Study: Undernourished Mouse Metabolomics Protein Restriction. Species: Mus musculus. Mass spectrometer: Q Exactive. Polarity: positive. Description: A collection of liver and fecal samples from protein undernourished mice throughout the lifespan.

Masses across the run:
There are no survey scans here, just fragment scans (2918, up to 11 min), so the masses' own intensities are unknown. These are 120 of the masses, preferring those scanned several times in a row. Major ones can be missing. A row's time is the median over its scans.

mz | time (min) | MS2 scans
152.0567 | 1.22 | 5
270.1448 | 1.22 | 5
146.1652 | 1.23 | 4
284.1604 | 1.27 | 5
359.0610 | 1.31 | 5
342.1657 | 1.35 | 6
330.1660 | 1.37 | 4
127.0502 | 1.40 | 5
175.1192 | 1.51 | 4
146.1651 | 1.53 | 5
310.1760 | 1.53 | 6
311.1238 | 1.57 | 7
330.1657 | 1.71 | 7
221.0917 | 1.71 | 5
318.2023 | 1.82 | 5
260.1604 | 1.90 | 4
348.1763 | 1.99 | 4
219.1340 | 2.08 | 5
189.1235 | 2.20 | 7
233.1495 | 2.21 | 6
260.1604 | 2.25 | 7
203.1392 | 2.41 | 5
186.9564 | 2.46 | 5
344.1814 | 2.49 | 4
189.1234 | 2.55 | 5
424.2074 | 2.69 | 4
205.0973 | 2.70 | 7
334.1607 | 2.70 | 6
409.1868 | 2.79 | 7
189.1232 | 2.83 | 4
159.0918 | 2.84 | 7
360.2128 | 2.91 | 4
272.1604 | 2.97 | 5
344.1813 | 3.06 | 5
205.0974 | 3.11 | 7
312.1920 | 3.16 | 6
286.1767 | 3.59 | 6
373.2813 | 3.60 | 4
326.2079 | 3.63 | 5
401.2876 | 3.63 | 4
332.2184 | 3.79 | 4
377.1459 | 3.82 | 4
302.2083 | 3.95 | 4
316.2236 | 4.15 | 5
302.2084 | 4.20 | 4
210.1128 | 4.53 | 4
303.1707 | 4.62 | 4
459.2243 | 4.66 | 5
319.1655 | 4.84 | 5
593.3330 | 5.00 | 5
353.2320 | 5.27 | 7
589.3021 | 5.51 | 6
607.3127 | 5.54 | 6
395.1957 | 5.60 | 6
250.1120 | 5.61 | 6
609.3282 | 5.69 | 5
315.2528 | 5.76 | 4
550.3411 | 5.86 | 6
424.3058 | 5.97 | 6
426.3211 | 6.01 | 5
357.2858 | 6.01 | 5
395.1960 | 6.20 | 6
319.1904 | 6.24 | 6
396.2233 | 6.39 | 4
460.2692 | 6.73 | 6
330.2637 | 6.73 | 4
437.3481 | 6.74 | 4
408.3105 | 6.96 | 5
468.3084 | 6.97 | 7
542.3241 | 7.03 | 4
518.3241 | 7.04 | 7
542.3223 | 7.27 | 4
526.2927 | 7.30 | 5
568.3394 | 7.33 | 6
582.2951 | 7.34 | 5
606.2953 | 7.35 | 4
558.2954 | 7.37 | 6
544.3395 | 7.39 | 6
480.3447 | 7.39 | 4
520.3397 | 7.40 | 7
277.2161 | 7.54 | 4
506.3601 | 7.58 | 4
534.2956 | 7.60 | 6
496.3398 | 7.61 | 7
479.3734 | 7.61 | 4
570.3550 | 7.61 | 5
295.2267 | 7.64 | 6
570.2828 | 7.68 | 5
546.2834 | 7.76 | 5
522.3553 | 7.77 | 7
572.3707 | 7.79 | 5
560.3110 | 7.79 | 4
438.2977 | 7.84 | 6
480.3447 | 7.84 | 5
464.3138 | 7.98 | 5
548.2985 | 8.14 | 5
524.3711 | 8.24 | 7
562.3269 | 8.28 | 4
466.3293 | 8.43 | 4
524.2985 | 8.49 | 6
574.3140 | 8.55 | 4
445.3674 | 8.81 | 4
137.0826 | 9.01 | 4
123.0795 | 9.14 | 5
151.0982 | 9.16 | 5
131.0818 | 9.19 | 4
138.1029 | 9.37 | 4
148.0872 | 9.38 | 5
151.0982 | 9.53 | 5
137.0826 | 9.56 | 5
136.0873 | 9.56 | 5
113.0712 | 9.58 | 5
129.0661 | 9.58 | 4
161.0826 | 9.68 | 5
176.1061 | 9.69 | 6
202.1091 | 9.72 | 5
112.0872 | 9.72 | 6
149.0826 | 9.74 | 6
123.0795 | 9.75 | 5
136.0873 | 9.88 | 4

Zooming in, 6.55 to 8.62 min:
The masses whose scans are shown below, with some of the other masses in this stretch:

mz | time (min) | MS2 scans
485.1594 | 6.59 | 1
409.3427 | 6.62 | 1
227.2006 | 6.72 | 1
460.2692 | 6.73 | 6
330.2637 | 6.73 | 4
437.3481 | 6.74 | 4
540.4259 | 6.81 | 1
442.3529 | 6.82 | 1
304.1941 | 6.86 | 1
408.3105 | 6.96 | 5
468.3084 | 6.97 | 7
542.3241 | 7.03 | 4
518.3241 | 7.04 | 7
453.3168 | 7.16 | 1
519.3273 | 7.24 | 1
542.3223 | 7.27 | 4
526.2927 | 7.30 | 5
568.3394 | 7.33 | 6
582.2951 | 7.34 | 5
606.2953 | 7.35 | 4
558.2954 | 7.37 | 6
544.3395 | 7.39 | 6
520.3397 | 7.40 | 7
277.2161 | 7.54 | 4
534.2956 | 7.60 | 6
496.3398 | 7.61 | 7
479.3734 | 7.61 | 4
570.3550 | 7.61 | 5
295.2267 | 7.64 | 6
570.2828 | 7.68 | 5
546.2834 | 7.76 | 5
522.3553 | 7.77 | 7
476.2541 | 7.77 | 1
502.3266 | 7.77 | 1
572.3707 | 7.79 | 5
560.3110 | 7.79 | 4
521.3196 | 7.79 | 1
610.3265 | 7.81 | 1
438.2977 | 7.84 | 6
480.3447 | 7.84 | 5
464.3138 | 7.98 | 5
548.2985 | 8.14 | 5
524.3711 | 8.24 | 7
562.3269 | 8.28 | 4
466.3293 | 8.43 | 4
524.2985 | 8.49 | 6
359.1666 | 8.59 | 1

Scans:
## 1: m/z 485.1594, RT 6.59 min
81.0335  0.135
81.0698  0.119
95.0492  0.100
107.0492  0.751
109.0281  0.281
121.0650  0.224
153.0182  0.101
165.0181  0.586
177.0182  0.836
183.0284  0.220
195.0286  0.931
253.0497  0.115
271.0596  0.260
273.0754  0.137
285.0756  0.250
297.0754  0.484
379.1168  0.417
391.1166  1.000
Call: Likely formula C29H24O7 ([M+H]+, ion C29H25O7+). Likely class: Diarylheptanoids.
Annotated peaks:
81.0335: C5H5O+
81.0698: C6H9+
95.0492: C6H7O+
107.0492: C7H7O+
109.0281: C6H5O2+
121.0650: C8H9O+
153.0182: C7H5O4+
165.0181: C8H5O4+
177.0182: C9H5O4+
183.0284: C8H7O5+
195.0286: C9H7O5+
253.0497: C15H9O4+
271.0596: C15H11O5+
273.0754: C15H13O5+
285.0756: C16H13O5+
297.0754: C17H13O5+
379.1168: C22H19O6+
391.1166: C23H19O6+ loss of C6H6O

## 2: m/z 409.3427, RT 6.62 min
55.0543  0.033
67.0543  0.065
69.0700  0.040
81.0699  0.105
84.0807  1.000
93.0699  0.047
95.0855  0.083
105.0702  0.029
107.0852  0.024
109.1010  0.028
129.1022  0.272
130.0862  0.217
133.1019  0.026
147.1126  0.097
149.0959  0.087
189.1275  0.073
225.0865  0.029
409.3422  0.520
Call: Likely formula C24H44N2O3 ([M+H]+, ion C24H45N2O3+). Likely class: Carboxylic acids and derivatives.
Annotated peaks:
67.0543: C5H7+
69.0700: C5H9+
81.0699: C6H9+
84.0807: C5H10N+
93.0699: C7H9+
95.0855: C7H11+
129.1022: C6H13N2O+
130.0862: C6H12NO2+
147.1126: C6H15N2O2+
149.0959: C10H13O+
189.1275: C13H17O+
409.3422: precursor

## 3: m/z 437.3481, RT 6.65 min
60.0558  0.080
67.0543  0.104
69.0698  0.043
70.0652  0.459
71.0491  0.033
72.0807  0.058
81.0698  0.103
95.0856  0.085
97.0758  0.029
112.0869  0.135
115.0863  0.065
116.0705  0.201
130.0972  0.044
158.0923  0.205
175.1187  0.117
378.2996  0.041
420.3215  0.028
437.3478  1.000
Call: Likely formula C24H44N4O3 ([M+H]+, ion C24H45N4O3+). Likely class: Carboxylic acids and derivatives.
Annotated peaks:
67.0543: C5H7+
69.0698: C5H9+
70.0652: C4H8N+
71.0491: C4H7O+
72.0807: C4H10N+
81.0698: C6H9+
95.0856: C7H11+
97.0758: C5H9N2+
112.0869: C5H10N3+
115.0863: C5H11N2O+
116.0705: C5H10NO2+
130.0972: C5H12N3O+
158.0923: C6H12N3O2+
175.1187: C6H15N4O2+
378.2996: C23H40NO3+ loss of CH5N3
420.3215: C24H42N3O3+ loss of NH3
437.3478: precursor

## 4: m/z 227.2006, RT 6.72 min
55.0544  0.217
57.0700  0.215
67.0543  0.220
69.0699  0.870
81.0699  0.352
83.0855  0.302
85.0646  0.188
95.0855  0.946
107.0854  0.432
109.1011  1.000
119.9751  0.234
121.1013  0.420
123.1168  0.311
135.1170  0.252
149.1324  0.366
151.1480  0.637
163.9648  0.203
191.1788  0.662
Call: Likely formula C14H26O2 ([M+H]+, ion C14H27O2+).
Annotated peaks:
55.0544: C4H7+
57.0700: C4H9+
67.0543: C5H7+
69.0699: C5H9+
81.0699: C6H9+
83.0855: C6H11+
85.0646: C5H9O+
95.0855: C7H11+
107.0854: C8H11+
109.1011: C8H13+
121.1013: C9H13+
123.1168: C9H15+
149.1324: C11H17+
151.1480: C11H19+ loss of C3H8O2
191.1788: C14H23+ loss of 2 H2O

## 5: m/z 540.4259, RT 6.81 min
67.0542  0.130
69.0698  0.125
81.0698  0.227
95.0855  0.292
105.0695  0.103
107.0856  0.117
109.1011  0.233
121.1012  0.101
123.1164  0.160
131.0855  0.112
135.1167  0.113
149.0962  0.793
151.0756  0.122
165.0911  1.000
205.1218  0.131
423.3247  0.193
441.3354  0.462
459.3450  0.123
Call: Best ion formula, uncertain: C31H58NO6+. Likely class: Prenol lipids.
Annotated peaks:
67.0542: C5H7+
69.0698: C5H9+
81.0698: C6H9+
95.0855: C7H11+
105.0695: C8H9+
107.0856: C8H11+
109.1011: C8H13+
121.1012: C9H13+
123.1164: C9H15+
131.0855: C10H11+
135.1167: C10H15+
149.0962: C10H13O+
151.0756: C9H11O2+
165.0911: C10H13O2+
205.1218: C13H17O2+
423.3247: C29H43O2+
441.3354: C29H45O3+
459.3450: C29H47O4+

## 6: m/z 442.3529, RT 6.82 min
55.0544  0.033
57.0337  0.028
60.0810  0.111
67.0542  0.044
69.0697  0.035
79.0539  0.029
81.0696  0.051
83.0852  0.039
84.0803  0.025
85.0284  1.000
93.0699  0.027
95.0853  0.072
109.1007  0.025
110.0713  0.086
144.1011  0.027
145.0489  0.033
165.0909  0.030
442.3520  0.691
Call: acylcarnitine; CAR 18:1;O; C25H47NO5; [M+H]+.
Annotated peaks:
60.0810: C3H10N+
67.0542: C5H7+
81.0696: C6H9+
85.0284: C4H5O2+
95.0853: C7H11+
442.3520: precursor

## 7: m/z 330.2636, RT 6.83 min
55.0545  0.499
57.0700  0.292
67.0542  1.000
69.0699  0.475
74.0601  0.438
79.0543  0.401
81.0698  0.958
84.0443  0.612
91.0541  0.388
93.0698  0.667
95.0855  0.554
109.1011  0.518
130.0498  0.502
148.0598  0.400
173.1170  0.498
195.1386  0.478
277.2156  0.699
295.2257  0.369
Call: The ion is C18H36NO4+.
Annotated peaks:
55.0545: C4H7+
57.0700: C4H9+
67.0542: C5H7+
69.0699: C5H9+
79.0543: C6H7+
81.0698: C6H9+
91.0541: C7H7+
93.0698: C7H9+
95.0855: C7H11+
109.1011: C8H13+
173.1170: C9H17O3+
277.2156: C18H29O2+ loss of 2 H2O + NH3
295.2257: C18H31O3+ loss of H2O + NH3

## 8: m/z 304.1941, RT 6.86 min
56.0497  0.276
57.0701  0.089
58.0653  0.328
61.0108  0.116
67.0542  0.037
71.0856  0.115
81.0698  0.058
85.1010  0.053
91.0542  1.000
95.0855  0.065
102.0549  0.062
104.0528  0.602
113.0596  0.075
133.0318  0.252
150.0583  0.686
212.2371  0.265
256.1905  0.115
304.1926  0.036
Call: Likely 2-(decanoylamino)-4-methylsulfanylbutanoic acid, CCCCCCCCCC(=O)NC(CCSC)C(=O)O (C15H29NO3S, [M+H]+). Likely class: Carboxylic acids and derivatives.
Candidates for C15H29NO3S [M+H]+, with the chance of each:
2-(decanoylamino)-4-methylsulfanylbutanoic acid, CCCCCCCCCC(=O)NC(CCSC)C(=O)O (0.77)
something else (0.23)
Annotated peaks:
56.0497: C3H6N+
57.0701: C4H9+ (piece *CCCC)
58.0653: C3H8N+
61.0108: C2H5S+
71.0856: C5H11+ (piece *CCCCC)
81.0698: C6H9+
85.1010: C6H13+ (piece *CCCCCC)
91.0542: C7H7+
95.0855: C7H11+
102.0549: C4H8NO2+
104.0528: C4H10NS+
113.0596: C6H9O2+
133.0318: C5H9O2S+ (piece *C(CCSC)C(=O)O)
150.0583: C5H12NO2S+ (piece *NC(CCSC)C(=O)O)
212.2371: C14H30N+ loss of CO3S
256.1905: C14H26NO3+ loss of CH4S
304.1926: precursor

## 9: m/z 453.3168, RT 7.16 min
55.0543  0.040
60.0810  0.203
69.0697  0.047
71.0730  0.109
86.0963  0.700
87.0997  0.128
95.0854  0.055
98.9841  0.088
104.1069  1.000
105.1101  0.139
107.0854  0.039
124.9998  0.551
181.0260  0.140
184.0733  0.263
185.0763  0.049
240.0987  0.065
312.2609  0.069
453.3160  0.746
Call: A weak lead: LPC O-14:1, C22H46NO6P, [M+H]+. What was isolated is the M+1 isotope of that ion.

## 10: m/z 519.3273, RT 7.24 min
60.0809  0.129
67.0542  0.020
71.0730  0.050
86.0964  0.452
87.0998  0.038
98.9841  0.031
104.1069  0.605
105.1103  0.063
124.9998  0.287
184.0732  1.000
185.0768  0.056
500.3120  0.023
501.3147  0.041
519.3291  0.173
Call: Probably LPC 18:3, C26H48NO7P, as [M+H]+. What was isolated is the M+1 isotope of that ion.

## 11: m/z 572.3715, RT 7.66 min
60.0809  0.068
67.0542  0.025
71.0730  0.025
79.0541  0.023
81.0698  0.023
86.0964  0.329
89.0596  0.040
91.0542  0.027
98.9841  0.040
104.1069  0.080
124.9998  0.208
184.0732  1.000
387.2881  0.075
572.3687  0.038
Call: LPC 22:4, C30H54NO7P, [M+H]+; lysophosphatidylcholine by its class-specific fragments.
Annotated peaks:
60.0809: C3H10N+
86.0964: C5H12N+
98.9841: H4O4P+
104.1069: C5H14NO+
124.9998: C2H6O4P+
184.0732: C5H15NO4P+
387.2881: C25H39O3+
572.3687: precursor

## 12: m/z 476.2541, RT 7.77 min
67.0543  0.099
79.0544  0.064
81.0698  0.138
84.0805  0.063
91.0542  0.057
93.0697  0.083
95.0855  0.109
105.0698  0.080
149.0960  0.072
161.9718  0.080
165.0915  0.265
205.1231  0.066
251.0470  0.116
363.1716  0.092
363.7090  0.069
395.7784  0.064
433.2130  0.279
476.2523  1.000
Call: Best ion formula, uncertain: C21H44KNO6P+. Another ion of the same compound would help confirm this.
Annotated peaks:
67.0543: C5H7+
79.0544: C6H7+
81.0698: C6H9+
84.0805: C5H10N+
91.0542: C7H7+
93.0697: C7H9+
95.0855: C7H11+
105.0698: C8H9+
149.0960: C10H13O+
161.9718: C2H6KNO3P+
165.0915: C10H13O2+
205.1231: C13H17O2+
433.2130: C19H39KO6P+ loss of C2H5N
476.2523: precursor

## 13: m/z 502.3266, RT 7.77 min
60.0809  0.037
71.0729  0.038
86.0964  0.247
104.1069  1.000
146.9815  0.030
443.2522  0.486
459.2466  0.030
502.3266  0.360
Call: Likely formula C24H50NO6P ([M+Na]+, ion C24H50NNaO6P+). Likely class: Glycerophospholipids.
Annotated peaks:
86.0964: C5H12N+
104.1069: C5H14NO+
443.2522: C21H41NaO6P+ loss of C3H9N
502.3266: precursor

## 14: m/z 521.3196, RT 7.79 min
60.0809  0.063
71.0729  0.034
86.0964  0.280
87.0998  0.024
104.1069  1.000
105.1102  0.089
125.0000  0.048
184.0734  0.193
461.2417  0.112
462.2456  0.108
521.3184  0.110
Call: Mass differences fit C3H9N to 462.2456. Low-mass fragments fit 104.1069 C5H14NO+, 86.0964 C5H12N+, 60.0809 C3H10N+. Often a marker: 104.1069 (choline); isomers are possible. No confident formula. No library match.

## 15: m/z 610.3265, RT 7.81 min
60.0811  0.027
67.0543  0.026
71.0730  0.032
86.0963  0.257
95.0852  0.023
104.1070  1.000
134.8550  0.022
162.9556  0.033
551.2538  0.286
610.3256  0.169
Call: Elutes with scan 11, and the two masses fit one molecule, C30H54NO7P, as [M+H]+ there and [M+K]+ here. Probably LPC 22:4, C30H54NO7P, as [M+K]+.
Annotated peaks:
86.0963: C5H12N+
104.1070: C5H14NO+
551.2538: C27H45KO7P+ loss of C3H9N
610.3256: precursor

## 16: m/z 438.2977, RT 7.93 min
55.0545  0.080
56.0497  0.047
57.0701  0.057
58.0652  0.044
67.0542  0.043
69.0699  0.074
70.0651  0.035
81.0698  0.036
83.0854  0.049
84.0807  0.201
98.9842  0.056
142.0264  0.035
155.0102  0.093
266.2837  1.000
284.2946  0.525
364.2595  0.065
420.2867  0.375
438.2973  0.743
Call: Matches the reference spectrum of LPE O-16:1: C21H44NO6P, ion [M+H]+. The chain is known only by its carbons and double bonds. (ether lysophosphatidylethanolamine).
Annotated peaks:
81.0698: C6H9+
83.0854: C6H11+
84.0807: C5H10N+
98.9842: H4O4P+
142.0264: C2H9NO4P+
155.0102: C3H8O5P+
266.2837: C18H36N+
284.2946: C18H38NO+
364.2595: C18H39NO4P+ loss of C3H6O2
420.2867: C21H43NO5P+ loss of H2O
438.2973: precursor

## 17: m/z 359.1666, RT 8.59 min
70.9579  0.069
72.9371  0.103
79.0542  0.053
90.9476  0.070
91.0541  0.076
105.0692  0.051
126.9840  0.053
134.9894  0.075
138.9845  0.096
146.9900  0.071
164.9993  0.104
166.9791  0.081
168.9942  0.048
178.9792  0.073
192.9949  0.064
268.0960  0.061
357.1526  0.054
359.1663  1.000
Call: Probably not a sample metabolite as such: iron adduct ion, FeC17H34NOCl+.

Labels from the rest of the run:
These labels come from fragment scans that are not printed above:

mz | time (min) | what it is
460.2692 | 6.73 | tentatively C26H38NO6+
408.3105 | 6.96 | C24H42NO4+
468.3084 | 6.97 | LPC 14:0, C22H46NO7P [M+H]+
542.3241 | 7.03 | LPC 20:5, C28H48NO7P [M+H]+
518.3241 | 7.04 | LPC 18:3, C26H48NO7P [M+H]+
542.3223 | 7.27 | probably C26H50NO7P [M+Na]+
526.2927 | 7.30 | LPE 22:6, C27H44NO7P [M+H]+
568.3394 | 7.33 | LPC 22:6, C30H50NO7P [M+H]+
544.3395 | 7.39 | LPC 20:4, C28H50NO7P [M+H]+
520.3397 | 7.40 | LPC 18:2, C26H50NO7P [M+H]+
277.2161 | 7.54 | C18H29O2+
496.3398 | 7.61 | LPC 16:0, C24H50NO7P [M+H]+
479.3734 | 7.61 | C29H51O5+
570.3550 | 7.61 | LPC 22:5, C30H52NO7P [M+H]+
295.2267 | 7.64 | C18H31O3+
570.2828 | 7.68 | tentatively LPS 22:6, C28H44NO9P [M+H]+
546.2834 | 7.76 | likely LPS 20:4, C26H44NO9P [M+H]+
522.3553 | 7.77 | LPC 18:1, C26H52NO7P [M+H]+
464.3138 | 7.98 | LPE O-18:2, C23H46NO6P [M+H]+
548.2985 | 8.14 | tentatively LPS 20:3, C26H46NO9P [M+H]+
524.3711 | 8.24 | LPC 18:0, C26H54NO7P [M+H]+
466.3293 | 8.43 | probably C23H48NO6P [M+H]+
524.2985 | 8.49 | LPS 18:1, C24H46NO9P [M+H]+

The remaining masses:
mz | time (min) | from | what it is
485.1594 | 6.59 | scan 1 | probably C29H24O7 [M+H]+
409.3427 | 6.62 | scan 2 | probably C24H44N2O3 [M+H]+
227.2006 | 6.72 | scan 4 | probably C14H26O2 [M+H]+
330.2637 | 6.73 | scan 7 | C18H36NO4+
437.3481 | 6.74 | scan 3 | probably C24H44N4O3 [M+H]+
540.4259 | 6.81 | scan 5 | tentatively C31H58NO6+
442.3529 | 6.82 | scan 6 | CAR 18:1;O, C25H47NO5 [M+H]+
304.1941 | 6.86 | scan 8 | likely 2-(decanoylamino)-4-methylsulfanylbutanoic acid, C15H29NO3S [M+H]+
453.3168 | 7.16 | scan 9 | perhaps an isotope peak of C22H47NO6P+
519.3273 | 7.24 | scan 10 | perhaps an isotope peak of C26H49NO7P+
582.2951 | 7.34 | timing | probably [M+K]+ of the molecule that gives 544.3395 (LPC 20:4)
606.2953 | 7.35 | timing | probably [M+K]+ of the molecule that gives 568.3394 (LPC 22:6)
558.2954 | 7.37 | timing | probably [M+K]+ of the molecule that gives 520.3397 (LPC 18:2)
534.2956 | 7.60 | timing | probably [M+K]+ of the molecule that gives 496.3398 (LPC 16:0)
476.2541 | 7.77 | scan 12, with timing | probably [M+K]+ of the molecule that gives 438.2977 (putatively LPE O-16:1)
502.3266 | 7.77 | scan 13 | probably C24H50NO6P [M+Na]+
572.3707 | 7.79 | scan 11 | LPC 22:4, C30H54NO7P [M+H]+
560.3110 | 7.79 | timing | probably [M+K]+ of the molecule that gives 522.3553 (LPC 18:1)
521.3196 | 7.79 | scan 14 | unlabelled
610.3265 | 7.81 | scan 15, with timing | probably [M+K]+ of the molecule that gives 572.3707 (LPC 22:4)
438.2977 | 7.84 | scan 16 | putatively LPE O-16:1, C21H44NO6P [M+H]+
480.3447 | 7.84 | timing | probably [M+H]+ of the molecule that gives 502.3266 (C24H50NO6P)
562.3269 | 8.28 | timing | probably [M+K]+ of the molecule that gives 524.3711 (LPC 18:0)
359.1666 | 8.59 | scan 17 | probably an iron adduct ion

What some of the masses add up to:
- At 7.33 min, 2 masses probably come from one molecule, LPC 22:6 (C30H50NO7P): 568.3394 [M+H]+ and 606.2953 [M+K]+.
- At 7.39 min, 2 masses probably come from one molecule, LPC 20:4 (C28H50NO7P): 544.3395 [M+H]+ and 582.2951 [M+K]+.
- At 7.40 min, 2 masses probably come from one molecule, LPC 18:2 (C26H50NO7P): 520.3397 [M+H]+ and 558.2954 [M+K]+.
- At 7.61 min, 2 masses probably come from one molecule, LPC 16:0 (C24H50NO7P): 496.3398 [M+H]+ and 534.2956 [M+K]+.
- At 7.77 min, 2 masses probably come from one molecule, LPC 18:1 (C26H52NO7P): 522.3553 [M+H]+ and 560.3110 [M+K]+.
- At 7.77 min, 2 masses probably come from one molecule, C24H50NO6P: 502.3266 [M+Na]+ and 480.3447 [M+H]+.
- At 7.79 min, 2 masses probably come from one molecule, LPC 22:4 (C30H54NO7P): 572.3707 [M+H]+ and 610.3265 [M+K]+.
- At 7.84 min, 2 masses probably come from one molecule, putatively LPE O-16:1 (C21H44NO6P): 438.2977 [M+H]+ and 476.2541 [M+K]+.
- At 8.24 min, 2 masses probably come from one molecule, LPC 18:0 (C26H54NO7P): 524.3711 [M+H]+ and 562.3269 [M+K]+.